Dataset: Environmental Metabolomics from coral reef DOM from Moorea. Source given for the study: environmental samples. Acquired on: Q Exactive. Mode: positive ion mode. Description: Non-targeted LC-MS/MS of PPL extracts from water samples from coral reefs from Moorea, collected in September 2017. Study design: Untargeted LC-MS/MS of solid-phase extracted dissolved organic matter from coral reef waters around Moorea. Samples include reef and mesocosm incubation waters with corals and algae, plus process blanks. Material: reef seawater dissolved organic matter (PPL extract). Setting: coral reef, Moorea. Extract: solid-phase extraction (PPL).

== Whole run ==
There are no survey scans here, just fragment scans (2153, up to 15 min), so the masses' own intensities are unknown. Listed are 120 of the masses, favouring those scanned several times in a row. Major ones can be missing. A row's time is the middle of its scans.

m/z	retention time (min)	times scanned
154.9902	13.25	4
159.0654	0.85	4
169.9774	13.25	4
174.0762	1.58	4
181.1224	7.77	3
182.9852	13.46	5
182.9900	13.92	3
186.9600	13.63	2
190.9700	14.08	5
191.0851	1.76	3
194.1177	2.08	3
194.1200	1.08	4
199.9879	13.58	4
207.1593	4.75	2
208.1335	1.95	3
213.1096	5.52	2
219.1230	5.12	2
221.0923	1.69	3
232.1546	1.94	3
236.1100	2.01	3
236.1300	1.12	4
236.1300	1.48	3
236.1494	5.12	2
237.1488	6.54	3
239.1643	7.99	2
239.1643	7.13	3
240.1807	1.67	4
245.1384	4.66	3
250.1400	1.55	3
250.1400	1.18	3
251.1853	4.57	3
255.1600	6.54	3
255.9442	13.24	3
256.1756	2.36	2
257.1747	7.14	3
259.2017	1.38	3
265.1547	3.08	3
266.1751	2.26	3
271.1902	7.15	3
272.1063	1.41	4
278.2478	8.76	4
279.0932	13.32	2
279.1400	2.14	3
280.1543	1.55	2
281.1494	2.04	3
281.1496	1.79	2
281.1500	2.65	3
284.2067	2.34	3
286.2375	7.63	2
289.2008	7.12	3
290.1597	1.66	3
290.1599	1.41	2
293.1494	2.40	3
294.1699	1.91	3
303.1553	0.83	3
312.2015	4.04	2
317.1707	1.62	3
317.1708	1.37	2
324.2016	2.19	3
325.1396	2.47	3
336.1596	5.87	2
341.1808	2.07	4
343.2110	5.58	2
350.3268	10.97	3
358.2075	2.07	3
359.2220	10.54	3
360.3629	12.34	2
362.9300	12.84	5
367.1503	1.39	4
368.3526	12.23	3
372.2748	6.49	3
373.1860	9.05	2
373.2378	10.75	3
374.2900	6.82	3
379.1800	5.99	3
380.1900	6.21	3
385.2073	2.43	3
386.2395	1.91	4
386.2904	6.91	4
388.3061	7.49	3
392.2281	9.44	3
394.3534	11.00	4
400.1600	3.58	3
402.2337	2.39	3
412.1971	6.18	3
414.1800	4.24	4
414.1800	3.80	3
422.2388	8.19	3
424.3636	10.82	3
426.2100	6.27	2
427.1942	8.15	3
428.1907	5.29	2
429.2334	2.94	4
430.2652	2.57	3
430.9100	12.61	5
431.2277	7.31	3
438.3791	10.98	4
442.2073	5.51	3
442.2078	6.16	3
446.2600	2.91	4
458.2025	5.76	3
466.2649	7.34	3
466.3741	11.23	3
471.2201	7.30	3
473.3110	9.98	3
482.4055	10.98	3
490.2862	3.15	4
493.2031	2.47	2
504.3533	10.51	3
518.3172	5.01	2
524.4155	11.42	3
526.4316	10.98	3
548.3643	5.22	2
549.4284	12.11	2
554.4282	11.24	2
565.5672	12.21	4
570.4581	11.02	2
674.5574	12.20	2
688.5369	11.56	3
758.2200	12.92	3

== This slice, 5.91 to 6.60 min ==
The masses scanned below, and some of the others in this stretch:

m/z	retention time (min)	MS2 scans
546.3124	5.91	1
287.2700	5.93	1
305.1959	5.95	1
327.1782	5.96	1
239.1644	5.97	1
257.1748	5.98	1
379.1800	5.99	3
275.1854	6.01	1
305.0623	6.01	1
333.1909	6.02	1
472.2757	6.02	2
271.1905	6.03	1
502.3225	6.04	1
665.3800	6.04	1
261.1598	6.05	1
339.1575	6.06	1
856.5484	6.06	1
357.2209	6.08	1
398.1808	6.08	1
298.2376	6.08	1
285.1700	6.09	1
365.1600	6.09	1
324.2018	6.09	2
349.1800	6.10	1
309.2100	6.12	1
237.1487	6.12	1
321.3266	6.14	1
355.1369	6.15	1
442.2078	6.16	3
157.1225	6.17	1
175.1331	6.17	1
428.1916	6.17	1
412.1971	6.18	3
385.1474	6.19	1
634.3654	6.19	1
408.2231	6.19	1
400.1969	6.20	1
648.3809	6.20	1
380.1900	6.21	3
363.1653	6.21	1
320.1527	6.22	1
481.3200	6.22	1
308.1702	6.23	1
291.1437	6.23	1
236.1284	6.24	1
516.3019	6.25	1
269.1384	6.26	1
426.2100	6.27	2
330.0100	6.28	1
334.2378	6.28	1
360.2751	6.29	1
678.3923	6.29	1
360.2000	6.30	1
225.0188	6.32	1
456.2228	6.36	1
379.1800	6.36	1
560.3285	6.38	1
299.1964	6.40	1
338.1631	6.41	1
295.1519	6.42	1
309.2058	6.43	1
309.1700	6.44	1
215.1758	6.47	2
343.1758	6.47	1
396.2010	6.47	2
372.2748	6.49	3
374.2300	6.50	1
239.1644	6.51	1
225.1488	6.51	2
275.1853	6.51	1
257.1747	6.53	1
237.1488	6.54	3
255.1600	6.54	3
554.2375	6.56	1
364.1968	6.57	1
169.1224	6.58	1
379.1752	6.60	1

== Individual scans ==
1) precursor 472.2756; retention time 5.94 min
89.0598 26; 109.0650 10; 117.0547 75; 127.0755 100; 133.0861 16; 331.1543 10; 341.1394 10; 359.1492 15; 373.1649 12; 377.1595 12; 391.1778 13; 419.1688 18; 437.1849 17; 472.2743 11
C20H42NO11+; most likely C20H38O11 as [M+NH4]+. No structure assigned. Estimated probability 0.94.
Peaks:
- 89.0598 = C4H9O2+
- 109.0650 = C7H9O+
- 117.0547 = C5H9O3+
- 127.0755 = C7H11O2+
- 133.0861 = C6H13O3+
- 472.2743 = precursor

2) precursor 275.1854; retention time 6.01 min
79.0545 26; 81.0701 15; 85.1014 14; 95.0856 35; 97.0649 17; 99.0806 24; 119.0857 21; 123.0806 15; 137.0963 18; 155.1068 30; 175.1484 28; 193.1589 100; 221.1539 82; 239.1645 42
C14H27O5+; most likely C14H26O5 as [M+H]+. No structure assigned. Estimated probability 0.99.
Peaks:
- 79.0545 = C6H7+
- 81.0701 = C6H9+
- 85.1014 = C6H13+
- 95.0856 = C7H11+
- 97.0649 = C6H9O+
- 99.0806 = C6H11O+
- 119.0857 = C9H11+
- 123.0806 = C8H11O+
- 137.0963 = C9H13O+
- 155.1068 = C9H15O2+
- 175.1484 = C13H19+
- 193.1589 = C13H21O+
- 221.1539 = C14H21O2+ loss of 3 H2O
- 239.1645 = C14H23O3+ loss of 2 H2O

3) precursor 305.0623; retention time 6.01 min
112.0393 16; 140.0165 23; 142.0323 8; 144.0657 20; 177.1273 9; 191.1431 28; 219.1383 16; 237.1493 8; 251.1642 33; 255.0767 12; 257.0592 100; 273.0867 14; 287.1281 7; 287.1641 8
Ion formula probably C11H17N2O4S2+. This scan alone may not settle the call. Estimated probability 0.89.
Peaks:
- 112.0393 = C5H6NO2+
- 140.0165 = C6H6NOS+
- 142.0323 = C6H8NOS+
- 144.0657 = C6H10NO3+
- 257.0592 = C10H13N2O4S+ loss of CH4S

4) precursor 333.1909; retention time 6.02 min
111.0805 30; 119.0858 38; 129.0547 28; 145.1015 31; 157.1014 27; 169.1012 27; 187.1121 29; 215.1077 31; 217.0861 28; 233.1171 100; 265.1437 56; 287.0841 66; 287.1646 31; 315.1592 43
C16H29O7+; most likely C16H28O7 as [M+H]+. No structure assigned. This scan alone may not settle the call. Estimated probability 0.92.
Peaks:
- 111.0805 = C7H11O+
- 119.0858 = C9H11+
- 129.0547 = C6H9O3+
- 145.1015 = C11H13+
- 157.1014 = C12H13+
- 169.1012 = C13H13+
- 187.1121 = C13H15O+
- 215.1077 = C14H15O2+
- 217.0861 = C13H13O3+
- 233.1171 = C14H17O3+
- 265.1437 = C15H21O4+

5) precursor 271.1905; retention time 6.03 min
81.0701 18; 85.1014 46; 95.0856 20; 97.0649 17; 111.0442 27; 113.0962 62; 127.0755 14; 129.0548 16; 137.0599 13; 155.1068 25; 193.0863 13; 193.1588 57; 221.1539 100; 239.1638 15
C15H27O4+; most likely C15H26O4 as [M+H]+. No structure assigned. Estimated probability 0.83.
Peaks:
- 81.0701 = C6H9+
- 85.1014 = C6H13+
- 95.0856 = C7H11+
- 97.0649 = C6H9O+
- 111.0442 = C6H7O2+
- 113.0962 = C7H13O+
- 127.0755 = C7H11O2+
- 129.0548 = C6H9O3+
- 137.0599 = C8H9O2+
- 155.1068 = C9H15O2+
- 193.1588 = C13H21O+ loss of C2H6O3
- 221.1539 = C14H21O2+
- 239.1638 = C14H23O3+ loss of CH4O

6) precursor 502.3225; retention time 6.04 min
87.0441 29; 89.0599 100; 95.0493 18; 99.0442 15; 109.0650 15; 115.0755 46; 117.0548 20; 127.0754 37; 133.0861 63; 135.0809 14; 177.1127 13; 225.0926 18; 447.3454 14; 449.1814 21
C22H48NO11+; most likely C22H44O11 as [M+NH4]+. No structure assigned. This scan alone may not settle the call. Estimated probability 0.93.
Peaks:
- 87.0441 = C4H7O2+
- 89.0599 = C4H9O2+
- 95.0493 = C6H7O+
- 99.0442 = C5H7O2+
- 109.0650 = C7H9O+
- 115.0755 = C6H11O2+
- 117.0548 = C5H9O3+
- 127.0754 = C7H11O2+
- 133.0861 = C6H13O3+
- 135.0809 = C9H11O+
- 177.1127 = C8H17O4+

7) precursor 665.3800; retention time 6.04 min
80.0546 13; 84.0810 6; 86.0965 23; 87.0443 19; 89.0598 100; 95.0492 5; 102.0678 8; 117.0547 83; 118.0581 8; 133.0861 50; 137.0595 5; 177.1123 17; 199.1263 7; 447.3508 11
Ion formula probably C28H58NO16+. The selected precursor is its M+1 isotope peak. Estimated probability 0.56.

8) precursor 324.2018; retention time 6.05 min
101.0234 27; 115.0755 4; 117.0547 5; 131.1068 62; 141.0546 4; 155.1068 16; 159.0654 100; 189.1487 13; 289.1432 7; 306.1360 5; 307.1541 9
Ion formula probably C14H30NO7+. Estimated probability 0.56.
Peaks:
- 101.0234 = C4H5O3+
- 115.0755 = C6H11O2+
- 117.0547 = C5H9O3+
- 131.1068 = C7H15O2+
- 141.0546 = C7H9O3+
- 155.1068 = C9H15O2+
- 159.0654 = C7H11O4+
- 189.1487 = C10H21O3+

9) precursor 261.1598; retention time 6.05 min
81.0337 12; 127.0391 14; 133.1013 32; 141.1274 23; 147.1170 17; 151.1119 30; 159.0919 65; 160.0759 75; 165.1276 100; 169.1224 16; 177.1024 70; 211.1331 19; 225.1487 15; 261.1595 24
Composition C15H21N2O2+; not identified further. Estimated probability 1.00.
Peaks:
- 81.0337 = C5H5O+
- 133.1013 = C10H13+
- 141.1274 = C9H17O+
- 147.1170 = C11H15+
- 151.1119 = C10H15O+
- 159.0919 = C10H11N2+
- 160.0759 = C10H10NO+
- 165.1276 = C11H17O+ loss of C4H4N2O
- 169.1224 = C10H17O2+ loss of C5H4N2
- 177.1024 = C10H13N2O+ loss of C5H8O
- 261.1595 = precursor

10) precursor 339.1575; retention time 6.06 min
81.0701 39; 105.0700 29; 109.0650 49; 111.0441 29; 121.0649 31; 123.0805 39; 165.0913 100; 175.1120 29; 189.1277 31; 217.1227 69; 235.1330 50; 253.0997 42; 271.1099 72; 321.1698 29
Ion formula probably C19H24NaO4+. Another ion of the same compound would help confirm this. Estimated probability 0.79.
Peaks:
- 81.0701 = C6H9+
- 105.0700 = C8H9+
- 109.0650 = C7H9O+
- 111.0441 = C6H7O2+
- 121.0649 = C8H9O+
- 123.0805 = C8H11O+
- 165.0913 = C10H13O2+
- 175.1120 = C12H15O+
- 189.1277 = C13H17O+
- 217.1227 = C14H17O2+
- 235.1330 = C14H19O3+

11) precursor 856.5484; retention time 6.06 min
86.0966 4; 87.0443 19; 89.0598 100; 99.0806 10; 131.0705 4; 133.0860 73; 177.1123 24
Ion formula probably C38H82NO19+. Estimated probability 0.66.
Chance of each structure for C38H78O19 [M+NH4]+:
- CCC(CO)(COCCOCCOCCOCCOCCOCCOCCOCCO)COCCOCCOCCOCCOCCOCCOCCOCCO (in silico) (0.08)
- OCCOCCOCCOCCOCCOCCOCCOCCOCCCCOCCOCCOCCOCCOCCOCCOCCOCCOCCO (0.04)
- something else (0.88)
Peaks:
- 87.0443 = C4H7O2+
- 89.0598 = C4H9O2+
- 99.0806 = C6H11O+
- 131.0705 = C6H11O3+
- 133.0860 = C6H13O3+
- 177.1123 = C8H17O4+

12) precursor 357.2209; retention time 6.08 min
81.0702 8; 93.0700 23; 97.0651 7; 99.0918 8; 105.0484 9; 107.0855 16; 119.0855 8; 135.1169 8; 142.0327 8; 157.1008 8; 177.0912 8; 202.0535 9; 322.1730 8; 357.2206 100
C18H33N2O3S+; most likely C18H32N2O3S as [M+H]+. No structure assigned. This scan alone may not settle the call. Estimated probability 0.72.
Peaks:
- 81.0702 = C6H9+
- 93.0700 = C7H9+
- 97.0651 = C6H9O+
- 99.0918 = C5H11N2+
- 105.0484 = C3H9N2S+
- 107.0855 = C8H11+
- 119.0855 = C9H11+
- 135.1169 = C10H15+
- 142.0327 = C6H8NOS+
- 157.1008 = C12H13+
- 177.0912 = C11H13O2+
- 202.0535 = C8H12NO3S+
- 357.2206 = precursor

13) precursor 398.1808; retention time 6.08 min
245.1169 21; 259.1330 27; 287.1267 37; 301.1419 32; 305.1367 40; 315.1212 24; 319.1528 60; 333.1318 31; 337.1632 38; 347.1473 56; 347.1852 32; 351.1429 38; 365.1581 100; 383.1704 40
C19H28NO8+; most likely C19H24O8 as [M+NH4]+. No structure assigned.

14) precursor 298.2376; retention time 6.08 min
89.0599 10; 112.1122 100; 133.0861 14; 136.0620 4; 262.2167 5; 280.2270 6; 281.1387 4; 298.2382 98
Ion formula probably C17H32NO3+. Estimated probability 0.64.
Peaks:
- 112.1122 = C7H14N+
- 262.2167 = C17H28NO+ loss of 2 H2O
- 280.2270 = C17H30NO2+ loss of H2O
- 298.2382 = precursor

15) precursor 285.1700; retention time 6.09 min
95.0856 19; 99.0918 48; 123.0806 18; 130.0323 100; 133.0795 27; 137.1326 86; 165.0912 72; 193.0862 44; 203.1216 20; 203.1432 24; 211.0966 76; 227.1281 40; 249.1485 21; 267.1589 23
C15H25O5+; most likely C15H24O5 as [M+H]+. No structure assigned. Estimated probability 0.88.
Peaks:
- 95.0856 = C7H11+
- 123.0806 = C8H11O+
- 137.1326 = C10H17+
- 165.0912 = C10H13O2+
- 203.1432 = C14H19O+
- 211.0966 = C11H15O4+ loss of C4H10O
- 227.1281 = C12H19O4+ loss of C3H6O
- 249.1485 = C15H21O3+ loss of 2 H2O
- 267.1589 = C15H23O4+ loss of H2O

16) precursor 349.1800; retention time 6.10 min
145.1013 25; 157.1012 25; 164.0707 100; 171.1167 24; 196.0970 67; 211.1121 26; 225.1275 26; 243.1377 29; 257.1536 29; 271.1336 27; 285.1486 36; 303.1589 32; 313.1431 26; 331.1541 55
Neutral losses: C6H6 to 271.1336. Low-mass fragments fit 171.1167 C13H15+, 157.1012 C12H13+, 145.1013 C11H13+. No formula scored well. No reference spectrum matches.

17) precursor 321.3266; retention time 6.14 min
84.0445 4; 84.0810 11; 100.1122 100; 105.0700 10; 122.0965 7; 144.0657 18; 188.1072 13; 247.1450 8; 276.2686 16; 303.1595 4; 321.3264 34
Neutral losses: C2H7N to 276.2686. Low-mass fragments fit 122.0965 C8H12N+, 105.0700 C8H9+, 100.1122 C6H14N+, 84.0810 C5H10N+. Formula candidates: C21H41N2+, score 0.36. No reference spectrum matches.

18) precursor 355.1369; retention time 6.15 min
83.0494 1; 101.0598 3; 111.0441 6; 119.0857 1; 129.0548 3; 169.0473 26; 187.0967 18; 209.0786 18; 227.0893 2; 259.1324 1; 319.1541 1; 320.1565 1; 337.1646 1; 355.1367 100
Tentatively 6-[2-(5-carboxypentanoyloxy)propoxy]-6-oxohexanoic acid, CC(COC(=O)CCCCC(=O)O)OC(=O)CCCCC(=O)O or a related isomer (C15H24O8, [M+Na]+). Estimated probability 0.50.
Chance of each structure for C15H24O8 [M+Na]+:
- 6-[2-(5-carboxypentanoyloxy)propoxy]-6-oxohexanoic acid, CC(COC(=O)CCCCC(=O)O)OC(=O)CCCCC(=O)O (0.33)
- 6-[3-(5-carboxypentanoyloxy)propoxy]-6-oxohexanoic acid, O=C(O)CCCCC(=O)OCCCOC(=O)CCCCC(=O)O (0.05)
- something else (0.62)
Peaks:
- 83.0494 = C5H7O+
- 101.0598 = C5H9O2+
- 111.0441 = C6H7O2+
- 119.0857 = C9H11+
- 129.0548 = C6H9O3+
- 169.0473 = C6H10NaO4+
- 187.0967 = C9H15O4+
- 209.0786 = C9H14NaO4+
- 227.0893 = C9H16NaO5+
- 355.1367 = precursor

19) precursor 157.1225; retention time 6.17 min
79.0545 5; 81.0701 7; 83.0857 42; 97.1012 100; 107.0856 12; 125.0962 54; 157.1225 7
Composition C9H17O2+; not identified further. Estimated probability 1.00.
Peaks:
- 79.0545 = C6H7+
- 81.0701 = C6H9+ loss of C3H8O2
- 83.0857 = C6H11+ loss of C3H6O2
- 97.1012 = C7H13+ loss of C2H4O2
- 107.0856 = C8H11+
- 125.0962 = C8H13O+ loss of CH4O
- 157.1225 = precursor

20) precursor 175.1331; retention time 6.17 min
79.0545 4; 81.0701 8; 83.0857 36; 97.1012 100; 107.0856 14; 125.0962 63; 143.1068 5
C9H19O3+; most likely C9H18O3 as [M+H]+. No structure assigned. Estimated probability 0.98.
Chance of each structure for C9H18O3 [M+H]+:
- Methyl 8-hydroxyoctanoate, COC(=O)CCCCCCCO (0.43)
- CCCCCC(O)CC(=O)OC (0.03)
- something else (0.54)
Peaks:
- 79.0545 = C6H7+
- 81.0701 = C6H9+
- 83.0857 = C6H11+ loss of C3H8O3
- 97.1012 = C7H13+ loss of C2H6O3
- 107.0856 = C8H11+
- 125.0962 = C8H13O+
- 143.1068 = C8H15O2+ loss of CH4O

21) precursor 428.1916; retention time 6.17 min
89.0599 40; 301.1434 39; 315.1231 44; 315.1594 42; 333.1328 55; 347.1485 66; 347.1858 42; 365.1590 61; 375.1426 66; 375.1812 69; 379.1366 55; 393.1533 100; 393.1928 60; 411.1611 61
C20H30NO9+; most likely C20H26O9 as [M+NH4]+. No structure assigned. Estimated probability 0.95.
Peaks:
- 89.0599 = C4H9O2+
- 301.1434 = C18H21O4+
- 315.1231 = C18H19O5+
- 315.1594 = C19H23O4+
- 333.1328 = C18H21O6+
- 347.1485 = C19H23O6+
- 365.1590 = C19H25O7+ loss of CH5NO2

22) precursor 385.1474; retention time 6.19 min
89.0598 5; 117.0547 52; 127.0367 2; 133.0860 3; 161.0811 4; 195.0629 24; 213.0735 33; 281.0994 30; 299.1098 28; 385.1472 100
[M+Na]+ of C16H26O9; best candidate, uncertain: CC(O)CC(=O)OC(C)CC(=O)OC(C)CC(=O)OC(C)CC(=O)O. Estimated probability 0.56.
Chance of each structure for C16H26O9 [M+Na]+:
- CC(O)CC(=O)OC(C)CC(=O)OC(C)CC(=O)OC(C)CC(=O)O (0.56)
- something else (0.44)
Peaks:
- 89.0598 = C4H9O2+
- 117.0547 = C5H9O3+
- 127.0367 = C4H8NaO3+
- 133.0860 = C6H13O3+
- 161.0811 = C7H13O4+
- 195.0629 = C8H12NaO4+
- 213.0735 = C8H14NaO5+
- 281.0994 = C12H18NaO6+
- 299.1098 = C12H20NaO7+ loss of C4H6O2
- 385.1472 = precursor

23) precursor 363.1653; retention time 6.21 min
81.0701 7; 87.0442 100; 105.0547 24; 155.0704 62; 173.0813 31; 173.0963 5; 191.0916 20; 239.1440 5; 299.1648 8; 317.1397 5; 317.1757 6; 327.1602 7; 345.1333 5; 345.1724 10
Appears at about the same time as scan 22, and together they fit one molecule, C16H26O9, as [M+Na]+ there and [M+H]+ here. That would make the ion C16H27O9+.
Chance of each structure for C16H26O9 [M+H]+:
- CC(O)CC(=O)OC(C)CC(=O)OC(C)CC(=O)OC(C)CC(=O)O (0.50)
- something else (0.50)
Peaks:
- 81.0701 = C6H9+
- 87.0442 = C4H7O2+
- 105.0547 = C4H9O3+
- 155.0704 = C8H11O3+
- 173.0813 = C8H13O4+
- 173.0963 = C12H13O+
- 191.0916 = C8H15O5+

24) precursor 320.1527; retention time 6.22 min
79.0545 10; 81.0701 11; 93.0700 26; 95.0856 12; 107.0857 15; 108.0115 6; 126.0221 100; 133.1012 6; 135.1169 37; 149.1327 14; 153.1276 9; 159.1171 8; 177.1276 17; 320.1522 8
Composition C14H26NO5S+; not identified further. Estimated probability 0.98.
Peaks:
- 79.0545 = C6H7+
- 81.0701 = C6H9+
- 93.0700 = C7H9+
- 95.0856 = C7H11+
- 107.0857 = C8H11+
- 108.0115 = C2H6NO2S+
- 126.0221 = C2H8NO3S+
- 133.1012 = C10H13+
- 135.1169 = C10H15+
- 149.1327 = C11H17+
- 153.1276 = C10H17O+
- 159.1171 = C12H15+
- 177.1276 = C12H17O+
- 320.1522 = precursor

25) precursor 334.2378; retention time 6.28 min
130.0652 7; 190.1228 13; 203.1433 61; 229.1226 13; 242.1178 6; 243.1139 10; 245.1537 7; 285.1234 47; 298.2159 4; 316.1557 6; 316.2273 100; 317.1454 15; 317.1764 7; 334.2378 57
Composition C20H32NO3+; not identified further. Estimated probability 1.00.
Peaks:
- 130.0652 = C9H8N+
- 190.1228 = C12H16NO+
- 203.1433 = C14H19O+
- 245.1537 = C16H21O2+ loss of C4H11NO
- 298.2159 = C20H28NO+ loss of 2 H2O
- 316.2273 = C20H30NO2+ loss of H2O
- 334.2378 = precursor

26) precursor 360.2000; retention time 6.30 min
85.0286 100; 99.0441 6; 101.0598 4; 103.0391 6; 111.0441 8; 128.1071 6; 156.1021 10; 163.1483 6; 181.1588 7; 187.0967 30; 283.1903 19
Low-mass fragments fit 163.1483 C12H19+, 156.1021 C8H14NO2+, 128.1071 C7H14NO+, 111.0441 C6H7O2+, 103.0391 C4H7O3+, 99.0441 C5H7O2+, 85.0286 C4H5O2+. No formula scored well. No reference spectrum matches.

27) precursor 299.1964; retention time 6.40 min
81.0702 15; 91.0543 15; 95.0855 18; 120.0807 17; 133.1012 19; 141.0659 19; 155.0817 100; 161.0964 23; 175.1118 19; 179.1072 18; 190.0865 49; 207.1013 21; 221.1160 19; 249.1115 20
Low-mass fragments fit 155.0817 C7H11N2O2+, 141.0659 C6H9N2O2+, 133.1012 C10H13+, 120.0807 C8H10N+, 95.0855 C7H11+, 91.0543 C7H7+, 81.0702 C6H9+. Often a marker: 120.0807 (phenylalanine immonium), 91.0543 (benzyl or tropylium); isomers are possible. Formula candidates: C15H27N2O4+, score 0.36. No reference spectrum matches.

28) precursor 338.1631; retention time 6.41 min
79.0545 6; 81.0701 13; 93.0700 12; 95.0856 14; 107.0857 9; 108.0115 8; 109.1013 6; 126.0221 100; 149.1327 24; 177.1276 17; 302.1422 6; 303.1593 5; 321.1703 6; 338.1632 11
C14H28NO6S+; most likely C14H27NO6S as [M+H]+. No structure assigned. Estimated probability 0.72.
Peaks:
- 79.0545 = C6H7+
- 81.0701 = C6H9+
- 93.0700 = C7H9+
- 95.0856 = C7H11+
- 107.0857 = C8H11+
- 108.0115 = C2H6NO2S+
- 109.1013 = C8H13+
- 126.0221 = C2H8NO3S+
- 149.1327 = C11H17+
- 177.1276 = C12H17O+
- 302.1422 = C14H24NO4S+ loss of 2 H2O
- 338.1632 = precursor

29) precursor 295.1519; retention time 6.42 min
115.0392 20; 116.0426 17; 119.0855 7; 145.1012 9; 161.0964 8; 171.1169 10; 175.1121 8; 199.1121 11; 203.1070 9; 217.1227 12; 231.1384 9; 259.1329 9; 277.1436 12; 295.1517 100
Composition C14H24NaO5+; not identified further. Another ion of the same compound would help confirm this. Estimated probability 0.97.
Peaks:
- 115.0392 = C5H7O3+
- 119.0855 = C9H11+
- 145.1012 = C11H13+
- 161.0964 = C11H13O+
- 171.1169 = C13H15+
- 175.1121 = C12H15O+
- 199.1121 = C14H15O+
- 203.1070 = C13H15O2+
- 217.1227 = C14H17O2+
- 295.1517 = precursor

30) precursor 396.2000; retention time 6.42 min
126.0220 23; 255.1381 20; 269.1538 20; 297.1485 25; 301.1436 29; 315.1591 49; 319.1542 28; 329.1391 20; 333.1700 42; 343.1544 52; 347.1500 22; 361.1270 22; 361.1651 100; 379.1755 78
C20H30NO7+; most likely C20H26O7 as [M+NH4]+. No structure assigned. Estimated probability 0.96.
Peaks:
- 255.1381 = C17H19O2+
- 269.1538 = C18H21O2+
- 297.1485 = C19H21O3+
- 301.1436 = C18H21O4+
- 315.1591 = C19H23O4+
- 319.1542 = C18H23O5+ loss of C2H7NO2
- 329.1391 = C19H21O5+
- 333.1700 = C19H25O5+ loss of CH5NO2
- 343.1544 = C20H23O5+ loss of 2 H2O + NH3
- 347.1500 = C19H23O6+
- 361.1651 = C20H25O6+ loss of H2O + NH3
- 379.1755 = C20H27O7+ loss of NH3

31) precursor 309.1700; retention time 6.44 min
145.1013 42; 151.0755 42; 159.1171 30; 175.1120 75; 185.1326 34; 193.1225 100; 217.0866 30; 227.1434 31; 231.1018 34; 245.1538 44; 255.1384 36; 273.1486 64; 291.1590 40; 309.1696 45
C17H25O5+; most likely C17H24O5 as [M+H]+. No structure assigned. Estimated probability 0.76.
Peaks:
- 145.1013 = C11H13+
- 151.0755 = C9H11O2+
- 159.1171 = C12H15+
- 175.1120 = C12H15O+
- 185.1326 = C14H17+
- 193.1225 = C12H17O2+
- 227.1434 = C16H19O+
- 231.1018 = C14H15O3+
- 245.1538 = C16H21O2+ loss of CH2O2 + H2O
- 255.1384 = C17H19O2+ loss of 3 H2O
- 273.1486 = C17H21O3+ loss of 2 H2O
- 291.1590 = C17H23O4+ loss of H2O
- 309.1696 = precursor

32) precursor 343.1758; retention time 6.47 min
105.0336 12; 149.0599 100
C17H27O7+; most likely C17H26O7 as [M+H]+. No structure assigned. Estimated probability 1.00.
Chance of each structure for C17H26O7 [M+H]+:
- O=C(OCCOCCOCCOCCOCCO)c1ccccc1 (0.50)
- something else (0.50)
Peaks:
- 105.0336 = C7H5O+
- 149.0599 = C9H9O2+

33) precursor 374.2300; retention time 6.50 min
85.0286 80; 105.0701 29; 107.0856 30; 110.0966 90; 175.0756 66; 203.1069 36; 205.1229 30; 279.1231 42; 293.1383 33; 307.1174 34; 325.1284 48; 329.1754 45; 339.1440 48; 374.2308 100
Low-mass fragments fit 110.0966 C7H12N+, 107.0856 C8H11+, 105.0701 C8H9+, 85.0286 C4H5O2+. No formula scored well. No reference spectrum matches.

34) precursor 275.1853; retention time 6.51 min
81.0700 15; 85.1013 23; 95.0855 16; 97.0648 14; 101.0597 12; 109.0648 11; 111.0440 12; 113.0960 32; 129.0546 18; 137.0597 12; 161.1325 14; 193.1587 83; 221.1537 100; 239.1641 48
C14H27O5+; most likely C14H26O5 as [M+H]+. No structure assigned. Estimated probability 0.99.
Peaks:
- 81.0700 = C6H9+
- 85.1013 = C6H13+
- 95.0855 = C7H11+
- 97.0648 = C6H9O+
- 101.0597 = C5H9O2+
- 109.0648 = C7H9O+
- 111.0440 = C6H7O2+
- 113.0960 = C7H13O+
- 129.0546 = C6H9O3+
- 137.0597 = C8H9O2+
- 161.1325 = C12H17+
- 193.1587 = C13H21O+
- 221.1537 = C14H21O2+ loss of 3 H2O
- 239.1641 = C14H23O3+ loss of 2 H2O

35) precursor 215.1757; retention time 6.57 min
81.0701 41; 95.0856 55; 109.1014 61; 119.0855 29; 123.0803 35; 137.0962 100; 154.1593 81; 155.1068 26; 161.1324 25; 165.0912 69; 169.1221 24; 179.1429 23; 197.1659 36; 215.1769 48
C11H23N2O2+; most likely C11H22N2O2 as [M+H]+. No structure assigned. This scan alone may not settle the call. Estimated probability 0.78.
Peaks:
- 81.0701 = C6H9+
- 95.0856 = C7H11+
- 109.1014 = C8H13+
- 119.0855 = C9H11+
- 123.0803 = C8H11O+
- 137.0962 = C9H13O+
- 154.1593 = C10H20N+ loss of CH3NO2
- 155.1068 = C9H15O2+ loss of C2H8N2
- 169.1221 = C10H17O2+ loss of CH6N2
- 197.1659 = C11H21N2O+ loss of H2O
- 215.1769 = precursor

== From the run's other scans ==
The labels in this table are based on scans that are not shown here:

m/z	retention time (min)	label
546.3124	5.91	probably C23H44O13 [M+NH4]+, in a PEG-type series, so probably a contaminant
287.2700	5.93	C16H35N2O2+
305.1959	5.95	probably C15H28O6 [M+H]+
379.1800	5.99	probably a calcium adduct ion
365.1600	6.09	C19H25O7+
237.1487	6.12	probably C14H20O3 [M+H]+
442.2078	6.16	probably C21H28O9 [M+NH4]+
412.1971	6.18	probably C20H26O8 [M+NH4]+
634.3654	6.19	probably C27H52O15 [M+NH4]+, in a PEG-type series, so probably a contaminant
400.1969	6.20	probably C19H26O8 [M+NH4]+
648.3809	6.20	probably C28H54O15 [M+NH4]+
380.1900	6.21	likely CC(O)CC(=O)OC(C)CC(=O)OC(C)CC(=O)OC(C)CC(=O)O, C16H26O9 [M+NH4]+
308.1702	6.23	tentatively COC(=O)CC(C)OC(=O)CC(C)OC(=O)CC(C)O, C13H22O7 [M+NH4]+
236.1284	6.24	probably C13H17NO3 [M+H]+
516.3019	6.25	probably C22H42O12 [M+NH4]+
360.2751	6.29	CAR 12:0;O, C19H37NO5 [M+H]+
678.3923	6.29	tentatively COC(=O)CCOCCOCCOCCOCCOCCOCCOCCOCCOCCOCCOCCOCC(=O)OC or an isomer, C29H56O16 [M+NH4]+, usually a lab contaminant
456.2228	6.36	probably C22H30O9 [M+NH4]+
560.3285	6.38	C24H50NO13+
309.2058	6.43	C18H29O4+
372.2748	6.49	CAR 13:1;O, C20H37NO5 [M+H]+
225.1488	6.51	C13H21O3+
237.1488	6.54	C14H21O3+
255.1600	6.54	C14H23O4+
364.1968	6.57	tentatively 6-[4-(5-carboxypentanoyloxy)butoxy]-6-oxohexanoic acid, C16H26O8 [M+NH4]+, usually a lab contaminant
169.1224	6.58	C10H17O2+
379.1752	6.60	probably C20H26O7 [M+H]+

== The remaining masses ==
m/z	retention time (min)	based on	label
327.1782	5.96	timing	probably [M+Na]+ of the molecule that gives 305.1959 (C15H28O6)
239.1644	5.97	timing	probably [M+H-2H2O]+ of the molecule that gives 275.1854 (C14H26O5)
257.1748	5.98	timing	probably [M+H-H2O]+ of the molecule that gives 275.1854 (C14H26O5)
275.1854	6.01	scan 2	probably C14H26O5 [M+H]+
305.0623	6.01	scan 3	tentatively C11H17N2O4S2+
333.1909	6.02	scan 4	probably C16H28O7 [M+H]+
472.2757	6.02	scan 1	probably C20H38O11 [M+NH4]+
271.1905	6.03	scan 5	probably C15H26O4 [M+H]+
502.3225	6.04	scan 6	probably C22H44O11 [M+NH4]+
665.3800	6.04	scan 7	perhaps an isotope peak of C28H58NO16+
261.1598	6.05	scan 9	C15H21N2O2+
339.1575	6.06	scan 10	tentatively C19H24NaO4+
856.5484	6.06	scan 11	tentatively C38H82NO19+
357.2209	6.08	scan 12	probably C18H32N2O3S [M+H]+
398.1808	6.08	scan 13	probably C19H24O8 [M+NH4]+
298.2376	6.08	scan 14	tentatively C17H32NO3+
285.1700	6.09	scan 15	probably C15H24O5 [M+H]+
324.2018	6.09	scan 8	tentatively C14H30NO7+
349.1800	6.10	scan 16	no label
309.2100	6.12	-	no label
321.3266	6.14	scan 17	no label
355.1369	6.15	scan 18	tentatively 6-[2-(5-carboxypentanoyloxy)propoxy]-6-oxohexanoic acid or an isomer, C15H24O8 [M+Na]+, usually a lab contaminant
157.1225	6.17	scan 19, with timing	probably [M+H-H2O]+ of the molecule that gives 175.1331 (C9H18O3)
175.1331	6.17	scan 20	probably C9H18O3 [M+H]+
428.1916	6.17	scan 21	probably C20H26O9 [M+NH4]+
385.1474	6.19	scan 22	tentatively CC(O)CC(=O)OC(C)CC(=O)OC(C)CC(=O)OC(C)CC(=O)O, C16H26O9 [M+Na]+
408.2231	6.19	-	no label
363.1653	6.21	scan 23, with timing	probably [M+H]+ of the molecule that gives 385.1474 (C16H26O9)
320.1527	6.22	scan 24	C14H26NO5S+
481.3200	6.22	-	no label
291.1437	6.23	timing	probably [M+H]+ of the molecule that gives 308.1702 (tentatively COC(=O)CC(C)OC(=O)CC(C)OC(=O)CC(C)O)
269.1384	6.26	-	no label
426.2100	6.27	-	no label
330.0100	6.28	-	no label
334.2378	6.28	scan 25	C20H32NO3+
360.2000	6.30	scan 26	no label
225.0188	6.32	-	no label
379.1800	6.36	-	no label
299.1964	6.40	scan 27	no label
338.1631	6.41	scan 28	probably C14H27NO6S [M+H]+
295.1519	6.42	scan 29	probably C14H24NaO5+
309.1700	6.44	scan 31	probably C17H24O5 [M+H]+
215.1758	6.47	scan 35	probably C11H22N2O2 [M+H]+
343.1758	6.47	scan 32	probably C17H26O7 [M+H]+
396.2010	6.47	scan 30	probably C20H26O7 [M+NH4]+
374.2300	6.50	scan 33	no label
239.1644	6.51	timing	probably [M+H-2H2O]+ of the molecule that gives 275.1853 (C14H26O5)
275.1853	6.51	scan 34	probably C14H26O5 [M+H]+
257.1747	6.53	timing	probably [M+H-H2O]+ of the molecule that gives 275.1853 (C14H26O5)
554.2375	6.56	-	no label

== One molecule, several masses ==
- At 5.95 min, 2 masses probably come from one molecule, C15H28O6: 305.1959 [M+H]+ and 327.1782 [M+Na]+.
- At 6.01 min, 3 masses probably come from one molecule, C14H26O5: 275.1854 [M+H]+, 257.1748 [M+H-H2O]+ and 239.1644 [M+H-2H2O]+.
- At 6.17 min, 2 masses probably come from one molecule, C9H18O3: 175.1331 [M+H]+ and 157.1225 [M+H-H2O]+.
- At 6.19 min, 2 masses probably come from one molecule, tentatively CC(O)CC(=O)OC(C)CC(=O)OC(C)CC(=O)OC(C)CC(=O)O (C16H26O9): 385.1474 [M+Na]+ and 363.1653 [M+H]+.
- At 6.23 min, 2 masses probably come from one molecule, tentatively COC(=O)CC(C)OC(=O)CC(C)OC(=O)CC(C)O (C13H22O7): 308.1702 [M+NH4]+ and 291.1437 [M+H]+.
- At 6.51 min, 3 masses probably come from one molecule, C14H26O5: 275.1853 [M+H]+, 257.1747 [M+H-H2O]+ and 239.1644 [M+H-2H2O]+.